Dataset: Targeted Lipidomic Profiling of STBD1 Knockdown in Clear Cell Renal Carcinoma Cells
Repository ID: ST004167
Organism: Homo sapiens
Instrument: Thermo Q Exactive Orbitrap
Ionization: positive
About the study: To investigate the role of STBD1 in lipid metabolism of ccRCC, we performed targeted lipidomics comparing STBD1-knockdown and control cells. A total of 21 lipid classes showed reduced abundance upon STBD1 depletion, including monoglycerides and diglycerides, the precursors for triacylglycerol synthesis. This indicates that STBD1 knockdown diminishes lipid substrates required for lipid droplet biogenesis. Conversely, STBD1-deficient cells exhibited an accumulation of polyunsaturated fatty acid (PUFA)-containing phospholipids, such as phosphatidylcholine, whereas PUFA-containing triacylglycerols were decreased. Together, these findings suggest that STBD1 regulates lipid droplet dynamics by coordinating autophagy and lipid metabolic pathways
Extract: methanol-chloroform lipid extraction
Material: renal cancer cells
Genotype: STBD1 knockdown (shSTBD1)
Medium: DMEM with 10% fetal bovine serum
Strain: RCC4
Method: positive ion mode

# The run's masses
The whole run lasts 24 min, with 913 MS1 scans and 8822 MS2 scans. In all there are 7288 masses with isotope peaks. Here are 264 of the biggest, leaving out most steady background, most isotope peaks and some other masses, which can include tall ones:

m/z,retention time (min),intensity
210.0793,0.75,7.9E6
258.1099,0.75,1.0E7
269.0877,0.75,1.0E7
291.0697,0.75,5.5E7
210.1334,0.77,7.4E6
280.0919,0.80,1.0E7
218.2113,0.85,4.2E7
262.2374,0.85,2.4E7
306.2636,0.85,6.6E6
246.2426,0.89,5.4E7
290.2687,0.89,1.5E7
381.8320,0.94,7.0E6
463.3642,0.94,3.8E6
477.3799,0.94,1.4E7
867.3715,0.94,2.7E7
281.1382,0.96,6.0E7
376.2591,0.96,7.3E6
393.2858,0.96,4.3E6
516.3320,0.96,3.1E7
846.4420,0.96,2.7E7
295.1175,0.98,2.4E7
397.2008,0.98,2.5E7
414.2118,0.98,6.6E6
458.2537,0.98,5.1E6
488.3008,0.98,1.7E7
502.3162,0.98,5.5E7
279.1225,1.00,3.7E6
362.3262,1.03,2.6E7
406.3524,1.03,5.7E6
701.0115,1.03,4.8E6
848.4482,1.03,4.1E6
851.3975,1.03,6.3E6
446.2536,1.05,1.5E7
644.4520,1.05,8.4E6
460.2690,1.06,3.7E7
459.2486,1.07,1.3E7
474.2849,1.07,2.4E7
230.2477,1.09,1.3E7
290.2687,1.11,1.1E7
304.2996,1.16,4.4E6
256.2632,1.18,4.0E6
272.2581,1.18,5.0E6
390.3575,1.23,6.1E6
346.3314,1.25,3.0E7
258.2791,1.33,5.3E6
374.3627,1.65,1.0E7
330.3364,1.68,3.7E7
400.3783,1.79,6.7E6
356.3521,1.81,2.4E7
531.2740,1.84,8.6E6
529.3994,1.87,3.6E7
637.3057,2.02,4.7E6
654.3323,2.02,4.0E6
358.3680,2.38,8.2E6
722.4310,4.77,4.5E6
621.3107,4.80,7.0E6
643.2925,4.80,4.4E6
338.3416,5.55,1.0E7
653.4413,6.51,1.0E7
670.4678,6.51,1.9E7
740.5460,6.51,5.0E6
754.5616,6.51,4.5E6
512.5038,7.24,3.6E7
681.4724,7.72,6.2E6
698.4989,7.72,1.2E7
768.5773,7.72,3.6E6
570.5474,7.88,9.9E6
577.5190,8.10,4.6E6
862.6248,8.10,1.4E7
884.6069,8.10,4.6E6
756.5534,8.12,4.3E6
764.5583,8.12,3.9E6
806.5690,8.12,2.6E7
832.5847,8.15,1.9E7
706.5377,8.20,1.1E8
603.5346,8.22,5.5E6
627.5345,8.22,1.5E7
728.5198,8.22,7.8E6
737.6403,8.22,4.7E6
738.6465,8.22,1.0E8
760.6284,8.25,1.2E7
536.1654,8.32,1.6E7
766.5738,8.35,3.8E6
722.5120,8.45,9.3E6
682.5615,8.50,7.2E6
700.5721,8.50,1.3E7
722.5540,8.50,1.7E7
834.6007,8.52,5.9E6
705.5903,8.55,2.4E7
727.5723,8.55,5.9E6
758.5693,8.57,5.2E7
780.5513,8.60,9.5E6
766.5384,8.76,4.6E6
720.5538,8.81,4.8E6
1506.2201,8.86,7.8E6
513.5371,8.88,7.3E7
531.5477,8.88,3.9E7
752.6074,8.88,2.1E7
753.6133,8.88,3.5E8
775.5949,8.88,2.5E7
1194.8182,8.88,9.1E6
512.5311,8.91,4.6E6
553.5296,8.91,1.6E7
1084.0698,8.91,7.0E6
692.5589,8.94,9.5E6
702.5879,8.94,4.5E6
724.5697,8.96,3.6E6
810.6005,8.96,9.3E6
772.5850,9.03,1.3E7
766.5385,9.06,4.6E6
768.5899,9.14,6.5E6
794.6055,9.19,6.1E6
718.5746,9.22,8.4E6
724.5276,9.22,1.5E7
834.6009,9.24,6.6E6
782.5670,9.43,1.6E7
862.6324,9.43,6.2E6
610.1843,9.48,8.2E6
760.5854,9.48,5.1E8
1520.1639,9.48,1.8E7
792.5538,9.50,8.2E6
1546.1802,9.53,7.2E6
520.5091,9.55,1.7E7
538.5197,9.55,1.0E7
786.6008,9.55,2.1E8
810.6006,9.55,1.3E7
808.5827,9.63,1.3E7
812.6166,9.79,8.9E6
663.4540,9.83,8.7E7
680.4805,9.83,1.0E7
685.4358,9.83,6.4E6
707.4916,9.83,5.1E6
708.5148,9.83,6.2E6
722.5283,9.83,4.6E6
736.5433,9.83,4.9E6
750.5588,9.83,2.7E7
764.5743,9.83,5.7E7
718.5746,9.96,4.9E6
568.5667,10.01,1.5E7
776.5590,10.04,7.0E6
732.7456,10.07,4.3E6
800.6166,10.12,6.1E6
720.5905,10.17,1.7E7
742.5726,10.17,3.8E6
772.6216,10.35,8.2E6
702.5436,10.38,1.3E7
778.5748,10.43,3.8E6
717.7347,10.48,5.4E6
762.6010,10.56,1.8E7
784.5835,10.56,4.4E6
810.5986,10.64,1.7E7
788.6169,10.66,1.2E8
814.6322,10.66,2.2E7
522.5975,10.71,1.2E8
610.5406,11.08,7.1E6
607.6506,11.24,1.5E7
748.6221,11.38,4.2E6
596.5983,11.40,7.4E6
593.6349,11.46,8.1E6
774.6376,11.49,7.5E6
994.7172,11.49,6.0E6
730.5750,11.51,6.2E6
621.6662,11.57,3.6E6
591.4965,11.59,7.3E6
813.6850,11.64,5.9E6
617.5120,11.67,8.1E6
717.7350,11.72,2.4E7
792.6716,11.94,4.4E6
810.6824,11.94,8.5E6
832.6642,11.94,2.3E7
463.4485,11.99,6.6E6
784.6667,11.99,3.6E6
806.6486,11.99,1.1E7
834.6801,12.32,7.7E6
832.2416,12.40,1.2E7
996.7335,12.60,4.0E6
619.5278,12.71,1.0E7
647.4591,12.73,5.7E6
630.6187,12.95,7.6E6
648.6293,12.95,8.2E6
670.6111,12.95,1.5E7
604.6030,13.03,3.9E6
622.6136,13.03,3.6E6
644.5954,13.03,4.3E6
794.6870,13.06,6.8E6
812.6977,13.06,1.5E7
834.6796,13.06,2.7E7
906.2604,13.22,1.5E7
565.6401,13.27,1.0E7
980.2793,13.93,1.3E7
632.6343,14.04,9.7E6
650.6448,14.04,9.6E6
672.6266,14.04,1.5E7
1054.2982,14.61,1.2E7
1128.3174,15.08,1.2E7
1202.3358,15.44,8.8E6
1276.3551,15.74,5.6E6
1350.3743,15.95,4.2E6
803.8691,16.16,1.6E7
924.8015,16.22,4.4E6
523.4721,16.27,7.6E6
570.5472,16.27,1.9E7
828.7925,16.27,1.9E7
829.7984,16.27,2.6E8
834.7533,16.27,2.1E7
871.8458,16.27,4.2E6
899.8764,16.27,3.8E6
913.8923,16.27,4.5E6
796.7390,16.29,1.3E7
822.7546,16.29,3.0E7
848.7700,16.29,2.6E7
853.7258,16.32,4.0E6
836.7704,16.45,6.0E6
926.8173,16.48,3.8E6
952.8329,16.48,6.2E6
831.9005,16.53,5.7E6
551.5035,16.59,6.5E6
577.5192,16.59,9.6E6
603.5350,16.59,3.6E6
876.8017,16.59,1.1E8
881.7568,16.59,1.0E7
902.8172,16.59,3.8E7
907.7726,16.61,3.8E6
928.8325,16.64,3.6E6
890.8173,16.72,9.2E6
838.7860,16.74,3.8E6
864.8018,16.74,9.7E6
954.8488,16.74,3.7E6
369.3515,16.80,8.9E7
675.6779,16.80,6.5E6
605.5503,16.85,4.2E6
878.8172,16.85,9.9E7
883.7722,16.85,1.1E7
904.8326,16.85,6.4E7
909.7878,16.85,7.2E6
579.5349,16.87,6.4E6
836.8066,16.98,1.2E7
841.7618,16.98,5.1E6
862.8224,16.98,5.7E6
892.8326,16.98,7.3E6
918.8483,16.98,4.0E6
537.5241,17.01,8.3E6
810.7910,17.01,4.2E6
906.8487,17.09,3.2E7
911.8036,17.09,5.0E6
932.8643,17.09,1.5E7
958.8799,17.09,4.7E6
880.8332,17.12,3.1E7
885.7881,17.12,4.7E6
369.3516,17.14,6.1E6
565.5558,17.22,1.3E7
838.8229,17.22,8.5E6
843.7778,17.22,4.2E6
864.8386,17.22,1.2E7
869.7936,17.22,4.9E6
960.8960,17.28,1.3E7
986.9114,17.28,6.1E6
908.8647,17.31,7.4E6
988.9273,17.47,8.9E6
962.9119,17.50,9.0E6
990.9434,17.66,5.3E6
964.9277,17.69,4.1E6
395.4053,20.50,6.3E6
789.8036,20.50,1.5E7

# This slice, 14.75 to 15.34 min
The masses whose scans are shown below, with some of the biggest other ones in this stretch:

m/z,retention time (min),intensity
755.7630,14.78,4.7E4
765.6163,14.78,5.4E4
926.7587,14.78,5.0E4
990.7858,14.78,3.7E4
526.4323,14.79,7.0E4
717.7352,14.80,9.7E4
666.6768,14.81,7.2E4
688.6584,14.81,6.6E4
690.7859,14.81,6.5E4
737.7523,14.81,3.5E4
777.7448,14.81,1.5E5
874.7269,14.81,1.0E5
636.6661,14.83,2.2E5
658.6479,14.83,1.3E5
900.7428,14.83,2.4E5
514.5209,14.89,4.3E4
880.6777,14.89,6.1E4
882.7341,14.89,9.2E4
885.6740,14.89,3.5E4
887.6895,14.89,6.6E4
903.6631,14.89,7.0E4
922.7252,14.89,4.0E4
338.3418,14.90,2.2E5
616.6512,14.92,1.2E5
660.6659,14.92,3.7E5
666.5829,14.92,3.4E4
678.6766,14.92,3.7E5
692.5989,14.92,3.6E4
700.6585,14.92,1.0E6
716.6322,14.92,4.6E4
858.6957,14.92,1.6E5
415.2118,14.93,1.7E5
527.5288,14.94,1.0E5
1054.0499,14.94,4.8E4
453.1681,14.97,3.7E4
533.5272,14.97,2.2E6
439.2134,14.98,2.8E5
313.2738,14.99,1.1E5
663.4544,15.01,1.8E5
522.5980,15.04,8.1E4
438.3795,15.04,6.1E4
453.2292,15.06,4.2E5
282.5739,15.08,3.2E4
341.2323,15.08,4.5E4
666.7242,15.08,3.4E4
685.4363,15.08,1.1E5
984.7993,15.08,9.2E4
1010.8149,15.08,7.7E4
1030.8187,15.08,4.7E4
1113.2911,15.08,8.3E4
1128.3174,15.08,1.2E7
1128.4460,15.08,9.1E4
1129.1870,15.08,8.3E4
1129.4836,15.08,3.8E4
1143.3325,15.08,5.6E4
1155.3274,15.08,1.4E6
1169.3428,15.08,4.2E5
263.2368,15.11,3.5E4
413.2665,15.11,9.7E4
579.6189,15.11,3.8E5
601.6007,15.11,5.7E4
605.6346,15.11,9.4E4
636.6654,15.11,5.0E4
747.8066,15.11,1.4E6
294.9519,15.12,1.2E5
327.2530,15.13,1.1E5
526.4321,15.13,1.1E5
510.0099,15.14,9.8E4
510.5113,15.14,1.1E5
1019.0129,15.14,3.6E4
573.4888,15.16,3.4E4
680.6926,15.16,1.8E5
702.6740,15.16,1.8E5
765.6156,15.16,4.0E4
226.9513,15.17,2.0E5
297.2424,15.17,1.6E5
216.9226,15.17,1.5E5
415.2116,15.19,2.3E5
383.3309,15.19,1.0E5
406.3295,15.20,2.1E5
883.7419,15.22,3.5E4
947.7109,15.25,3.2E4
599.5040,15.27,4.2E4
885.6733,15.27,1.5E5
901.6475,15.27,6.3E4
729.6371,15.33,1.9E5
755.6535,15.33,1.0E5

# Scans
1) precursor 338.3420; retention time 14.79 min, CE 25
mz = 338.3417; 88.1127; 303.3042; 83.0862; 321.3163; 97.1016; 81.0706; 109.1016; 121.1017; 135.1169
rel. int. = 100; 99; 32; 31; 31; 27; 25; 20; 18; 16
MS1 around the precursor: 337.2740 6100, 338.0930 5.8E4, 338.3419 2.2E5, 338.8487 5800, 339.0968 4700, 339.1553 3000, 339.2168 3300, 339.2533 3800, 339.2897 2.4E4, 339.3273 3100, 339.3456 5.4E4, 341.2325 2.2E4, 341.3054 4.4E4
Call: Likely formula C22H43NO ([M+H]+, ion C22H44NO+). Class: Fatty Acyls.
Assigned peaks: 81.0706 = C6H9+; 83.0862 = C6H11+; 88.1127 = C5H14N+; 97.1016 = C7H13+; 109.1016 = C8H13+; 121.1017 = C9H13+; 135.1169 = C10H15+; 321.3163 = C22H41O+; 338.3417 = precursor

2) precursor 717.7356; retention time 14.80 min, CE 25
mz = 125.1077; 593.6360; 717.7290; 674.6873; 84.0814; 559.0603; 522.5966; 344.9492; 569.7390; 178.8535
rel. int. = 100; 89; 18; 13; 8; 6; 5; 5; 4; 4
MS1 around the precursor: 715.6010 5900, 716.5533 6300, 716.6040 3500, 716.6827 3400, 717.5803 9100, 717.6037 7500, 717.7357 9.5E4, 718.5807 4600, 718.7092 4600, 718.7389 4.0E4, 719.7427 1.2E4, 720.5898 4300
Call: Small ions: 125.1077 C7H13N2+, 84.0814 C5H10N+. Ranked ion formulas (unconfirmed): C46H93N4O+, score 0.16.

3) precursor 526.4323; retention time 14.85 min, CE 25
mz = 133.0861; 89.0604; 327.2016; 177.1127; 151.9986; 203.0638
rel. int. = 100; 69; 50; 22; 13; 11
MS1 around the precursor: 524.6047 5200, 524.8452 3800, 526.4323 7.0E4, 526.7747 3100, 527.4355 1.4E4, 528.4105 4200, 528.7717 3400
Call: Likely formula C27H56O8 ([M+NH4]+, ion C27H60NO8+). Class: Organooxygen compounds.
Ranked candidates for C27H56O8 [M+NH4]+: CCCCCCCCCCCCCOCCOCCOCCOCCOCCOCCOCCO 0.19; CCCCCCCCCCCC(C)OCCOCCOCCOCCOCCOCCOCCO (in silico) 0.10; not listed 0.71

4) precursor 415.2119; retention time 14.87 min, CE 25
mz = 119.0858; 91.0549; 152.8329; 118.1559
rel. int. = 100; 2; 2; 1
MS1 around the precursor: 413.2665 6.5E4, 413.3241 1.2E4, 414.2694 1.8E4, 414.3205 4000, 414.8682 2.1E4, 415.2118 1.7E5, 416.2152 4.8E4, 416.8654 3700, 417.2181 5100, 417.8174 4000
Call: The ion is C24H31O6+.
Assigned peaks: 119.0858 = C9H11+

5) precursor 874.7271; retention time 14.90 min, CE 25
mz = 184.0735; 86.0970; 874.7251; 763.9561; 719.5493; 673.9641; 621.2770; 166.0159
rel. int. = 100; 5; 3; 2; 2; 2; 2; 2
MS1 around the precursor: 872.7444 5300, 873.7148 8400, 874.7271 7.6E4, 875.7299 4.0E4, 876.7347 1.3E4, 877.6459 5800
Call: PC 42:0, C50H100NO8P, [M+H]+; phosphatidylcholine by its class-specific fragments. Only the total of carbons and double bonds is known.
Assigned peaks: 86.0970 = C5H12N+; 184.0735 = C5H15NO4P+; 874.7251 = precursor

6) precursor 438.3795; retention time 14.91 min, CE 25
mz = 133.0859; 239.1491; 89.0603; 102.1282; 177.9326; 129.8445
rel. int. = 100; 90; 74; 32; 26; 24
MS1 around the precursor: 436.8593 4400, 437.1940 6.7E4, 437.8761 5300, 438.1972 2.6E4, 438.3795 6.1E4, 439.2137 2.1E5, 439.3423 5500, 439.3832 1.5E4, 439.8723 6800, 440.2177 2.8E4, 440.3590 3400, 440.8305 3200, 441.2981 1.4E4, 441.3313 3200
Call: The ion is C23H52NO6+. Class: Organooxygen compounds.

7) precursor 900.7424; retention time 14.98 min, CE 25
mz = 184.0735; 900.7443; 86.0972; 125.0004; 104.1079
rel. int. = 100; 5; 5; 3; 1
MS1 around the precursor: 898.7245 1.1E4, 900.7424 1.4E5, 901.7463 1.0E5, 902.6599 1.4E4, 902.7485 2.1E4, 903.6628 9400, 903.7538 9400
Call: Likely formula C52H102NO8P ([M+H]+, ion C52H103NO8P+). Class: Glycerophospholipids.
Assigned peaks: 86.0972 = C5H12N+; 184.0735 = C5H15NO4P+; 900.7443 = precursor

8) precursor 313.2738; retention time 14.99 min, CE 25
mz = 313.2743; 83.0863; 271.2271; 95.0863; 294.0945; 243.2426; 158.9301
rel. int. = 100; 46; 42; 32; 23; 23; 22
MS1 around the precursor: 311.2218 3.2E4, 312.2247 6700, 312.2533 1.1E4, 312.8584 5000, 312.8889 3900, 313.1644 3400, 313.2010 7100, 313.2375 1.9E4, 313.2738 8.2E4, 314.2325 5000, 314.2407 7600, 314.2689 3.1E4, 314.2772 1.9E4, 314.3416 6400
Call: The ion is C19H37O3+.
Assigned peaks: 83.0863 = C6H11+; 95.0863 = C7H11+; 271.2271 = C16H31O3+; 313.2743 = precursor

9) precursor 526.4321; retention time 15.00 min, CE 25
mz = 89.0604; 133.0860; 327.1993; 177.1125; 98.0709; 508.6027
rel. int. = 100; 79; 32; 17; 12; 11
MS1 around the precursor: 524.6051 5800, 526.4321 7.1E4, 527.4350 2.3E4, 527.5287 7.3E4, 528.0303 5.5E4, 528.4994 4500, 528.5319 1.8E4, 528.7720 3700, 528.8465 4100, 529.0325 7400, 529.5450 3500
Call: Likely formula C27H56O8 ([M+NH4]+, ion C27H60NO8+). Class: Organooxygen compounds.
Ranked candidates for C27H56O8 [M+NH4]+: CCCCCCCCCCCCCOCCOCCOCCOCCOCCOCCOCCO 0.19; CCCCCCCCCCCC(C)OCCOCCOCCOCCOCCOCCOCCO (in silico) 0.10; not listed 0.71

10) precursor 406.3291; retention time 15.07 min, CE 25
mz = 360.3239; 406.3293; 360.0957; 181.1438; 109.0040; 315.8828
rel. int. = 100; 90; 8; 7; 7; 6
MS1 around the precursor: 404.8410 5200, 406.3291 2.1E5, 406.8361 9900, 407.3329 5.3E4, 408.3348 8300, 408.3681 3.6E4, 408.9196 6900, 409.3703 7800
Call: Best ion formula, uncertain: C23H45NNaO3+.

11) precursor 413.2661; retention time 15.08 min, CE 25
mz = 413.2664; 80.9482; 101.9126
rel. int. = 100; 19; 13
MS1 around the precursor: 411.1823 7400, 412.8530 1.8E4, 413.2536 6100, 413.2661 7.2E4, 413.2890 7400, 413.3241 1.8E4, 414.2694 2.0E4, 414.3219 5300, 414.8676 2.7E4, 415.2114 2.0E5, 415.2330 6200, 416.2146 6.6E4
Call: Best ion formula, uncertain: C24H38NaO4+. This scan alone may not settle the call.

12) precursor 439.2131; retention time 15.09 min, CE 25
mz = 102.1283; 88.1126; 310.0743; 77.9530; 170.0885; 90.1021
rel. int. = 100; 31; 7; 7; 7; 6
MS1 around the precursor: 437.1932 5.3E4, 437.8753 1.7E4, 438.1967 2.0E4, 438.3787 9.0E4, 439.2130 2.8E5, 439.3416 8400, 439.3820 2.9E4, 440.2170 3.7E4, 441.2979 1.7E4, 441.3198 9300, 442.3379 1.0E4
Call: Small ions: 102.1283 C6H16N+, 88.1126 C5H14N+. Ranked ion formulas (unconfirmed): C27H27N4O2+, score 0.34.

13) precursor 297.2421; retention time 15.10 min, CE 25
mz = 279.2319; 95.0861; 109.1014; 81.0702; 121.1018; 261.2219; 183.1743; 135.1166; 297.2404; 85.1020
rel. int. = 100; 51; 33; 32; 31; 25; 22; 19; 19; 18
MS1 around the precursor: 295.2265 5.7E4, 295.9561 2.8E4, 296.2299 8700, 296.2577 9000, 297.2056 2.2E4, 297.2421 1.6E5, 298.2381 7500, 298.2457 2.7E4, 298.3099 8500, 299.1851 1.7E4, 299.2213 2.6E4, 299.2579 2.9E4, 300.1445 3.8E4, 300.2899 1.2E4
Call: The ion is C18H33O3+.
Assigned peaks: 81.0702 = C6H9+; 85.1020 = C6H13+; 95.0861 = C7H11+; 109.1014 = C8H13+; 121.1018 = C9H13+; 135.1166 = C10H15+; 183.1743 = C12H23O+; 261.2219 = C18H29O+; 297.2404 = precursor

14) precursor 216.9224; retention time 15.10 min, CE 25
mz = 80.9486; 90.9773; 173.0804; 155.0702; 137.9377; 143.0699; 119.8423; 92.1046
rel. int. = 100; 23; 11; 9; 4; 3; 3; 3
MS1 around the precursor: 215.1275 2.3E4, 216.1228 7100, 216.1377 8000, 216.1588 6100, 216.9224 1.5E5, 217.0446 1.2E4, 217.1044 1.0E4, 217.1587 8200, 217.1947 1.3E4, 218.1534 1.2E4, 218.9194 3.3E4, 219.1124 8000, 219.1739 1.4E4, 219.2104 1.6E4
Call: Likely salt cluster ion: C2H2O4ClNa4+.

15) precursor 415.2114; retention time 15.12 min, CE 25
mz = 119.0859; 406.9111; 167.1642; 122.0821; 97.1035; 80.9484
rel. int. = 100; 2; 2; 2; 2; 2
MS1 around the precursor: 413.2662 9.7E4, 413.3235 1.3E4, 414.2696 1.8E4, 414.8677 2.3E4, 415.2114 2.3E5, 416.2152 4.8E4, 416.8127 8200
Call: Best ion formula, uncertain: C24H31O6+.
Ranked candidates: Schizandrin, COc1cc2c(c(OC)c1OC)-c1c(cc(OC)c(OC)c1OC)CC(C)(O)C(C)C2 as [M+H-H2O]+ 0.47; Dimethyldibenzylidene sorbitol, Cc1ccc(C2OC3COC(c4ccc(C)c(C)c4)OC3C(C(O)CO)O2)cc1C as [M+H]+ 0.04; not listed 0.49
Assigned peaks: 119.0859 = C9H11+

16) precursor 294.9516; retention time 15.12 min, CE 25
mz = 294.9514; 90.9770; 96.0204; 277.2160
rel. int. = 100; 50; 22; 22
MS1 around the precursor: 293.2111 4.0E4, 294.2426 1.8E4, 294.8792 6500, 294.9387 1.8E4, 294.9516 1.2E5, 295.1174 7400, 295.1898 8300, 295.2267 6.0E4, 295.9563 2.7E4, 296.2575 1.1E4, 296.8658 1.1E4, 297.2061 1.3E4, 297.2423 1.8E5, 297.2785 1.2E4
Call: Reads as inorganic or metal-containing ion. This scan alone may not settle the call.

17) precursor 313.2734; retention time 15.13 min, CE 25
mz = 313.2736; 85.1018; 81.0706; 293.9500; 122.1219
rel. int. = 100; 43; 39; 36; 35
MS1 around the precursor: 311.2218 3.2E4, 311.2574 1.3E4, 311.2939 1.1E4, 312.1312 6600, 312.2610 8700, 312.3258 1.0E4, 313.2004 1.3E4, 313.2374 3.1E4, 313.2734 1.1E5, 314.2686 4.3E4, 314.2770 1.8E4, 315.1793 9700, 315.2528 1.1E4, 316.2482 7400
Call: The ion is C19H37O3+.
Assigned peaks: 81.0706 = C6H9+; 85.1018 = C6H13+; 313.2736 = precursor

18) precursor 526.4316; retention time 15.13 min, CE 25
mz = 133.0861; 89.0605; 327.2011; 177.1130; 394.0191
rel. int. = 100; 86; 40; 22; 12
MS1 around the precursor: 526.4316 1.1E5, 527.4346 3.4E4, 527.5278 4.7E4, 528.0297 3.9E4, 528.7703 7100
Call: Likely formula C27H56O8 ([M+NH4]+, ion C27H60NO8+). Class: Organooxygen compounds.
Ranked candidates for C27H56O8 [M+NH4]+: CCCCCCCCCCCCCOCCOCCOCCOCCOCCOCCOCCO 0.19; CCCCCCCCCCCC(C)OCCOCCOCCOCCOCCOCCOCCO (in silico) 0.10; not listed 0.71

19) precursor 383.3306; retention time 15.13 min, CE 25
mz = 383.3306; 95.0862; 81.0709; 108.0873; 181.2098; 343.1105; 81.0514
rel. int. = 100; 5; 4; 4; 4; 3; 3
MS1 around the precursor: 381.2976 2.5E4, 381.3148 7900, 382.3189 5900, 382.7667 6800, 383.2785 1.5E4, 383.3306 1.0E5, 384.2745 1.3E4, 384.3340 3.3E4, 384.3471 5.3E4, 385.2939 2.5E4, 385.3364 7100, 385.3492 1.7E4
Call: Best ion formula, uncertain: C27H43O+.

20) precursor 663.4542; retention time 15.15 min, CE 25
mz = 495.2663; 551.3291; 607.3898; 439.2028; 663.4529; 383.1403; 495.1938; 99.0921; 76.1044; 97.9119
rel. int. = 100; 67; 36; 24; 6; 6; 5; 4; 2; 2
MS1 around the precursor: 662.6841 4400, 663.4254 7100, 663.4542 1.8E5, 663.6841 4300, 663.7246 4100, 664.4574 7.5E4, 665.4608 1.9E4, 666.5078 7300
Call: Best ion formula, uncertain: C42H64O4P+. This spectrum alone may not be enough to confirm it.

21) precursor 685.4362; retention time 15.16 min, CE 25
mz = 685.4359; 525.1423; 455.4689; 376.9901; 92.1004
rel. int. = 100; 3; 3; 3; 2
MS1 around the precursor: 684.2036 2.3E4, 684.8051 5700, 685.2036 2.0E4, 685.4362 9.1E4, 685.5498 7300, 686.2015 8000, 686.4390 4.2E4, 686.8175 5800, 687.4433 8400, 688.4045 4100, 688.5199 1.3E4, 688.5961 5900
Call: The ion is C42H63NaO4P+. This ion alone may not settle the call.

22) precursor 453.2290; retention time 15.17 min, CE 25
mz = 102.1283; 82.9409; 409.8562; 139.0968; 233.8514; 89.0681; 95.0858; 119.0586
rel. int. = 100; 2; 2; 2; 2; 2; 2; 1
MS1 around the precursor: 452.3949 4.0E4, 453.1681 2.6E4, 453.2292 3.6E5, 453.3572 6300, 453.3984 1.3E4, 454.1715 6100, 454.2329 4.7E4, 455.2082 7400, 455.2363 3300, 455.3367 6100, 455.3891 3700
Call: Small ions: 102.1283 C6H16N+. Ranked ion formulas (unconfirmed): C28H29N4O2+, score 0.36.

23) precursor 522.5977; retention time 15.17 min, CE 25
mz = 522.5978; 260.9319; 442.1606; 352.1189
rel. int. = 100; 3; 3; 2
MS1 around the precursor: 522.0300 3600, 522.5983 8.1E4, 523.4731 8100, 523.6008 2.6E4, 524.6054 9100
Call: Best ion formula, uncertain: C36H76N+.

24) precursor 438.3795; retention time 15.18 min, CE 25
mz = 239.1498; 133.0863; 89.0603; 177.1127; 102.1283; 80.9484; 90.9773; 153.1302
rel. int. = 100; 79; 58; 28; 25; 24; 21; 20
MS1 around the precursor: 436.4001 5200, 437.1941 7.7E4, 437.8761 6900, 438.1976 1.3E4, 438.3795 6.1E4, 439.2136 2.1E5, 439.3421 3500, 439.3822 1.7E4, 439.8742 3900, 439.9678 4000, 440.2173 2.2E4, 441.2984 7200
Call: The ion is C23H52NO6+. Class: Organooxygen compounds.
Assigned peaks: 239.1498 = C10H23O6+

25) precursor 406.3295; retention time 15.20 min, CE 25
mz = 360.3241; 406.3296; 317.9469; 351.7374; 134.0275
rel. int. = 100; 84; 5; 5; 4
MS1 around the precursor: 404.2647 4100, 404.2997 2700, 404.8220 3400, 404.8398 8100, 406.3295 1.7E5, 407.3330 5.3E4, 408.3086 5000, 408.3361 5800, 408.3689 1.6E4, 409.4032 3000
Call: Best ion formula, uncertain: C23H45NNaO3+.

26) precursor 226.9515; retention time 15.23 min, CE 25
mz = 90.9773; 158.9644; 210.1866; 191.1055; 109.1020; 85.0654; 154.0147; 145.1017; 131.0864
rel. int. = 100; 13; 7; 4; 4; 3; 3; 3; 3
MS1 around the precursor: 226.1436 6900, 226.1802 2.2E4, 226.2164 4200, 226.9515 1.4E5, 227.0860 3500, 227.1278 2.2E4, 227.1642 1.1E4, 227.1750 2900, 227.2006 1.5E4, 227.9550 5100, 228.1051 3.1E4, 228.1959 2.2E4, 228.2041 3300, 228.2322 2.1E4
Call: Reads as salt cluster ion.

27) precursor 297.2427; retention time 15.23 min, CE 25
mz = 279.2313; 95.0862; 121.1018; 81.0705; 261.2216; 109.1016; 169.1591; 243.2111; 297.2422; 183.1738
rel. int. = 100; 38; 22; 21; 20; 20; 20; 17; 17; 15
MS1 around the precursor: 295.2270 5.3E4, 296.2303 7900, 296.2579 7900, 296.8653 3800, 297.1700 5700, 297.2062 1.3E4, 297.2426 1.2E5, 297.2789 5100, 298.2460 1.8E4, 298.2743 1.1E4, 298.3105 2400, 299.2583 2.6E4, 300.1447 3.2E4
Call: The ion is C18H33O3+.
Assigned peaks: 81.0705 = C6H9+; 95.0862 = C7H11+; 109.1016 = C8H13+; 121.1018 = C9H13+; 169.1591 = C11H21O+; 243.2111 = C18H27+; 261.2216 = C18H29O+; 297.2422 = precursor

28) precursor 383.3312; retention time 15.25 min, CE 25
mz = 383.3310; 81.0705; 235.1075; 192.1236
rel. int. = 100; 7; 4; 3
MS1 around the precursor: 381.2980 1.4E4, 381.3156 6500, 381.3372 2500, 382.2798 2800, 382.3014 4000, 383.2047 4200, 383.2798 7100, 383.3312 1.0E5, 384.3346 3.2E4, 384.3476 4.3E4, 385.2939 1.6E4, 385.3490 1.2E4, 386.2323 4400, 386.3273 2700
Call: Best ion formula, uncertain: C27H43O+. Class: Steroids and steroid derivatives.
Ranked candidates for C27H42O [M+H]+: 3,5-cholestadien-7-one, CC(C)CCCC(C)C1CCC2C3C(=O)C=C4C=CCCC4(C)C3CCC12C 0.35; not listed 0.65
Assigned peaks: 81.0705 = C6H9+; 383.3310 = precursor

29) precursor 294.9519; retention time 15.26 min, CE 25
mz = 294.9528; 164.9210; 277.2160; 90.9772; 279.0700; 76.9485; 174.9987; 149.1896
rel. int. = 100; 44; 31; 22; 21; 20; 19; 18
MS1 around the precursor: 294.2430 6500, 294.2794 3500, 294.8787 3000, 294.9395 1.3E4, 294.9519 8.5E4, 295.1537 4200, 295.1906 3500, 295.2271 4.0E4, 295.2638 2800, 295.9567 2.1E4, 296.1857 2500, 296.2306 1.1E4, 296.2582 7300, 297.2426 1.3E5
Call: Reads as inorganic or metal-containing ion. This scan alone may not settle the call.

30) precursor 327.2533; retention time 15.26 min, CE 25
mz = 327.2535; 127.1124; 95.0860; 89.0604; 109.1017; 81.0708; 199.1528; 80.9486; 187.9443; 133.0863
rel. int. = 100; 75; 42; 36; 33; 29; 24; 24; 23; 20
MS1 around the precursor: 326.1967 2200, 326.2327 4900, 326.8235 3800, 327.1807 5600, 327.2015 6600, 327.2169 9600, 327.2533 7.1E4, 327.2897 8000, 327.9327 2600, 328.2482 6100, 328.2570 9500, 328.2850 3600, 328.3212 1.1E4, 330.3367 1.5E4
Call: The ion is C19H35O4+.
Assigned peaks: 81.0708 = C6H9+; 95.0860 = C7H11+; 109.1017 = C8H13+; 127.1124 = C8H15O+; 327.2535 = precursor

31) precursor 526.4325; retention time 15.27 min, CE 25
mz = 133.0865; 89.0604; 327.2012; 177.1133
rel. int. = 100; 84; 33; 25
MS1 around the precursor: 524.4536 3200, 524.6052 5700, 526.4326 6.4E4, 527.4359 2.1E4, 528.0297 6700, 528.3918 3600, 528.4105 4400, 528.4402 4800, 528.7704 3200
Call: Likely formula C27H56O8 ([M+NH4]+, ion C27H60NO8+). Class: Organooxygen compounds.
Ranked candidates for C27H56O8 [M+NH4]+: CCCCCCCCCCCCCOCCOCCOCCOCCOCCOCCOCCO 0.19; CCCCCCCCCCCC(C)OCCOCCOCCOCCOCCOCCOCCO (in silico) 0.10; not listed 0.71

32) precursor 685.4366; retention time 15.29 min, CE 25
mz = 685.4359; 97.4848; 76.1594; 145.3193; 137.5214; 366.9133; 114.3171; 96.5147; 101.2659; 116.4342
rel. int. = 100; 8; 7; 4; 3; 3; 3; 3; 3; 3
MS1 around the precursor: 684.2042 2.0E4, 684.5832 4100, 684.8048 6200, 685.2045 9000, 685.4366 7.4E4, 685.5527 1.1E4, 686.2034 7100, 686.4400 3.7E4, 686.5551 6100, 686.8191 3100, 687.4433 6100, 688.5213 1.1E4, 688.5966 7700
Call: The ion is C42H63NaO4P+. This ion alone may not settle the call.

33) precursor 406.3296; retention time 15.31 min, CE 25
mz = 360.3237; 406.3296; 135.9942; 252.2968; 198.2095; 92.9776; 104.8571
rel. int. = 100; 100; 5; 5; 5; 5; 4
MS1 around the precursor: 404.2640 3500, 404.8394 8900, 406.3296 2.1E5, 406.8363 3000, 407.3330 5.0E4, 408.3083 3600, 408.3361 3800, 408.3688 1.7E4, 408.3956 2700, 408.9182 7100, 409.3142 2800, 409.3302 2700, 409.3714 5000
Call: Best ion formula, uncertain: C23H45NNaO3+. This scan alone may not settle the call.

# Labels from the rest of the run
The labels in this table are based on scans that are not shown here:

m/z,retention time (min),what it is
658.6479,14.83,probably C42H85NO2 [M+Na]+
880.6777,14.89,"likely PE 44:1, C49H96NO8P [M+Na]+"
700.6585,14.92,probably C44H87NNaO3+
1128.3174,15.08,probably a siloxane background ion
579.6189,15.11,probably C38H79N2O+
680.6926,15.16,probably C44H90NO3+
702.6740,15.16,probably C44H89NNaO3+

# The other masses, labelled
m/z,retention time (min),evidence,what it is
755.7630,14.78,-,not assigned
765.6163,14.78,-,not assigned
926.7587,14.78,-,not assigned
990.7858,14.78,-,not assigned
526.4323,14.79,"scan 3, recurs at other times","probably C27H56O8 [M+NH4]+ (perhaps background, or a peak's tail)"
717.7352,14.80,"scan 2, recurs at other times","not assigned (perhaps background, or a peak's tail)"
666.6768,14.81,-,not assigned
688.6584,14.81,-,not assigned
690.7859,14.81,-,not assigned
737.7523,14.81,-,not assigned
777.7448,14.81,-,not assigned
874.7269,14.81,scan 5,"PC 42:0, C50H100NO8P [M+H]+"
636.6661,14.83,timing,probably [M+H]+ of the molecule that gives 658.6479 (C42H85NO2)
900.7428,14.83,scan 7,probably C52H102NO8P [M+H]+
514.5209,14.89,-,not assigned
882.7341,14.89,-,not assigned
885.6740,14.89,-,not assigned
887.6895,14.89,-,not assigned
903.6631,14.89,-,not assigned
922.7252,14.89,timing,probably [M+Na]+ of the molecule that gives 900.7428 (C52H102NO8P)
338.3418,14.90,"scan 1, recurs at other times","probably C22H43NO [M+H]+ (perhaps background, or a peak's tail)"
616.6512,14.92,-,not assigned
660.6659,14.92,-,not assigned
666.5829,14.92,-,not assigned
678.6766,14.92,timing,probably [M+H]+ of the molecule that gives 700.6585 (C44H87NO3)
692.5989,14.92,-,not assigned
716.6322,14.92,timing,probably [M+K]+ of the molecule that gives 700.6585 (C44H87NO3)
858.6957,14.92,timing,probably [M+H]+ of the molecule that gives 880.6777 (likely PE 44:1)
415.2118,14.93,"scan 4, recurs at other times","C24H31O6+ (perhaps background, or a peak's tail)"
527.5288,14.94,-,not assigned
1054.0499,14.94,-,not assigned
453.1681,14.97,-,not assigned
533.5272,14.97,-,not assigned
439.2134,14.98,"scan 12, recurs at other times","not assigned (perhaps background, or a peak's tail)"
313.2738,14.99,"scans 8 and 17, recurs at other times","C19H37O3+ (perhaps background, or a peak's tail)"
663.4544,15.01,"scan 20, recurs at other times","tentatively C42H64O4P+ (perhaps background, or a peak's tail)"
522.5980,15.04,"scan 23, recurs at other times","tentatively C36H76N+ (perhaps background, or a peak's tail)"
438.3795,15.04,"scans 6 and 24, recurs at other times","C23H52NO6+ (perhaps background, or a peak's tail)"
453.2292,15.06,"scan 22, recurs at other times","not assigned (perhaps background, or a peak's tail)"
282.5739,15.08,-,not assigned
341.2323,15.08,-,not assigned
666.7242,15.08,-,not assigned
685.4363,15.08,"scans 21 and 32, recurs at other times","probably C42H63NaO4P+ (perhaps background, or a peak's tail)"
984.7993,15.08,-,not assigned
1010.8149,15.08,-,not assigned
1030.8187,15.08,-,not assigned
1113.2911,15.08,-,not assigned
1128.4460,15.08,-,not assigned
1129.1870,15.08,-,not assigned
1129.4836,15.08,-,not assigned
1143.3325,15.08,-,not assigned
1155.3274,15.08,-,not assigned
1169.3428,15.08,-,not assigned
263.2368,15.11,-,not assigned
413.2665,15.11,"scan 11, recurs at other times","tentatively C24H38NaO4+ (perhaps background, or a peak's tail)"
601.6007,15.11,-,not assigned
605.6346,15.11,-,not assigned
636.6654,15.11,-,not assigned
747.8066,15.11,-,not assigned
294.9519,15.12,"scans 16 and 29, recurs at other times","probably an inorganic or metal-containing ion (perhaps background, or a peak's tail)"
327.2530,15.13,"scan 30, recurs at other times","C19H35O4+ (perhaps background, or a peak's tail)"
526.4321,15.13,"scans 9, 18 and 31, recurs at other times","probably C27H56O8 [M+NH4]+ (perhaps background, or a peak's tail)"
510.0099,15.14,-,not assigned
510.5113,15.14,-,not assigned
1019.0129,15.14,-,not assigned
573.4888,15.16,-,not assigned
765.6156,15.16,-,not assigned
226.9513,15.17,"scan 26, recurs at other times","probably a salt cluster ion (perhaps background, or a peak's tail)"
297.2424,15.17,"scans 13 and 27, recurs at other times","C18H33O3+ (perhaps background, or a peak's tail)"
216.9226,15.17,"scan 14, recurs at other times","probably a salt cluster ion (perhaps background, or a peak's tail)"
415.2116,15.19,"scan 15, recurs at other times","tentatively C24H31O6+ (perhaps background, or a peak's tail)"
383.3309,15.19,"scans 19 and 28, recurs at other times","tentatively C27H43O+ (perhaps background, or a peak's tail)"
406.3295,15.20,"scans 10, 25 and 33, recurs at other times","tentatively C23H45NNaO3+ (perhaps background, or a peak's tail)"
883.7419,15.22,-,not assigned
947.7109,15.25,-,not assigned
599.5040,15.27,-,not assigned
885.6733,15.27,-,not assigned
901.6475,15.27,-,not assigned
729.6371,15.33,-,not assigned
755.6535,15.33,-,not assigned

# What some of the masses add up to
- At 14.83 min, 2 masses probably come from one molecule, C52H102NO8P: 900.7428 [M+H]+ and 922.7252 [M+Na]+.
- At 14.83 min, 2 masses probably come from one molecule, C42H85NO2: 658.6479 [M+Na]+ and 636.6661 [M+H]+.
- At 14.89 min, 2 masses probably come from one molecule, likely PE 44:1 (C49H96NO8P): 880.6777 [M+Na]+ and 858.6957 [M+H]+.
- At 14.92 min, 3 masses probably come from one molecule, C44H87NO3: 700.6585 [M+Na]+, 678.6766 [M+H]+ and 716.6322 [M+K]+.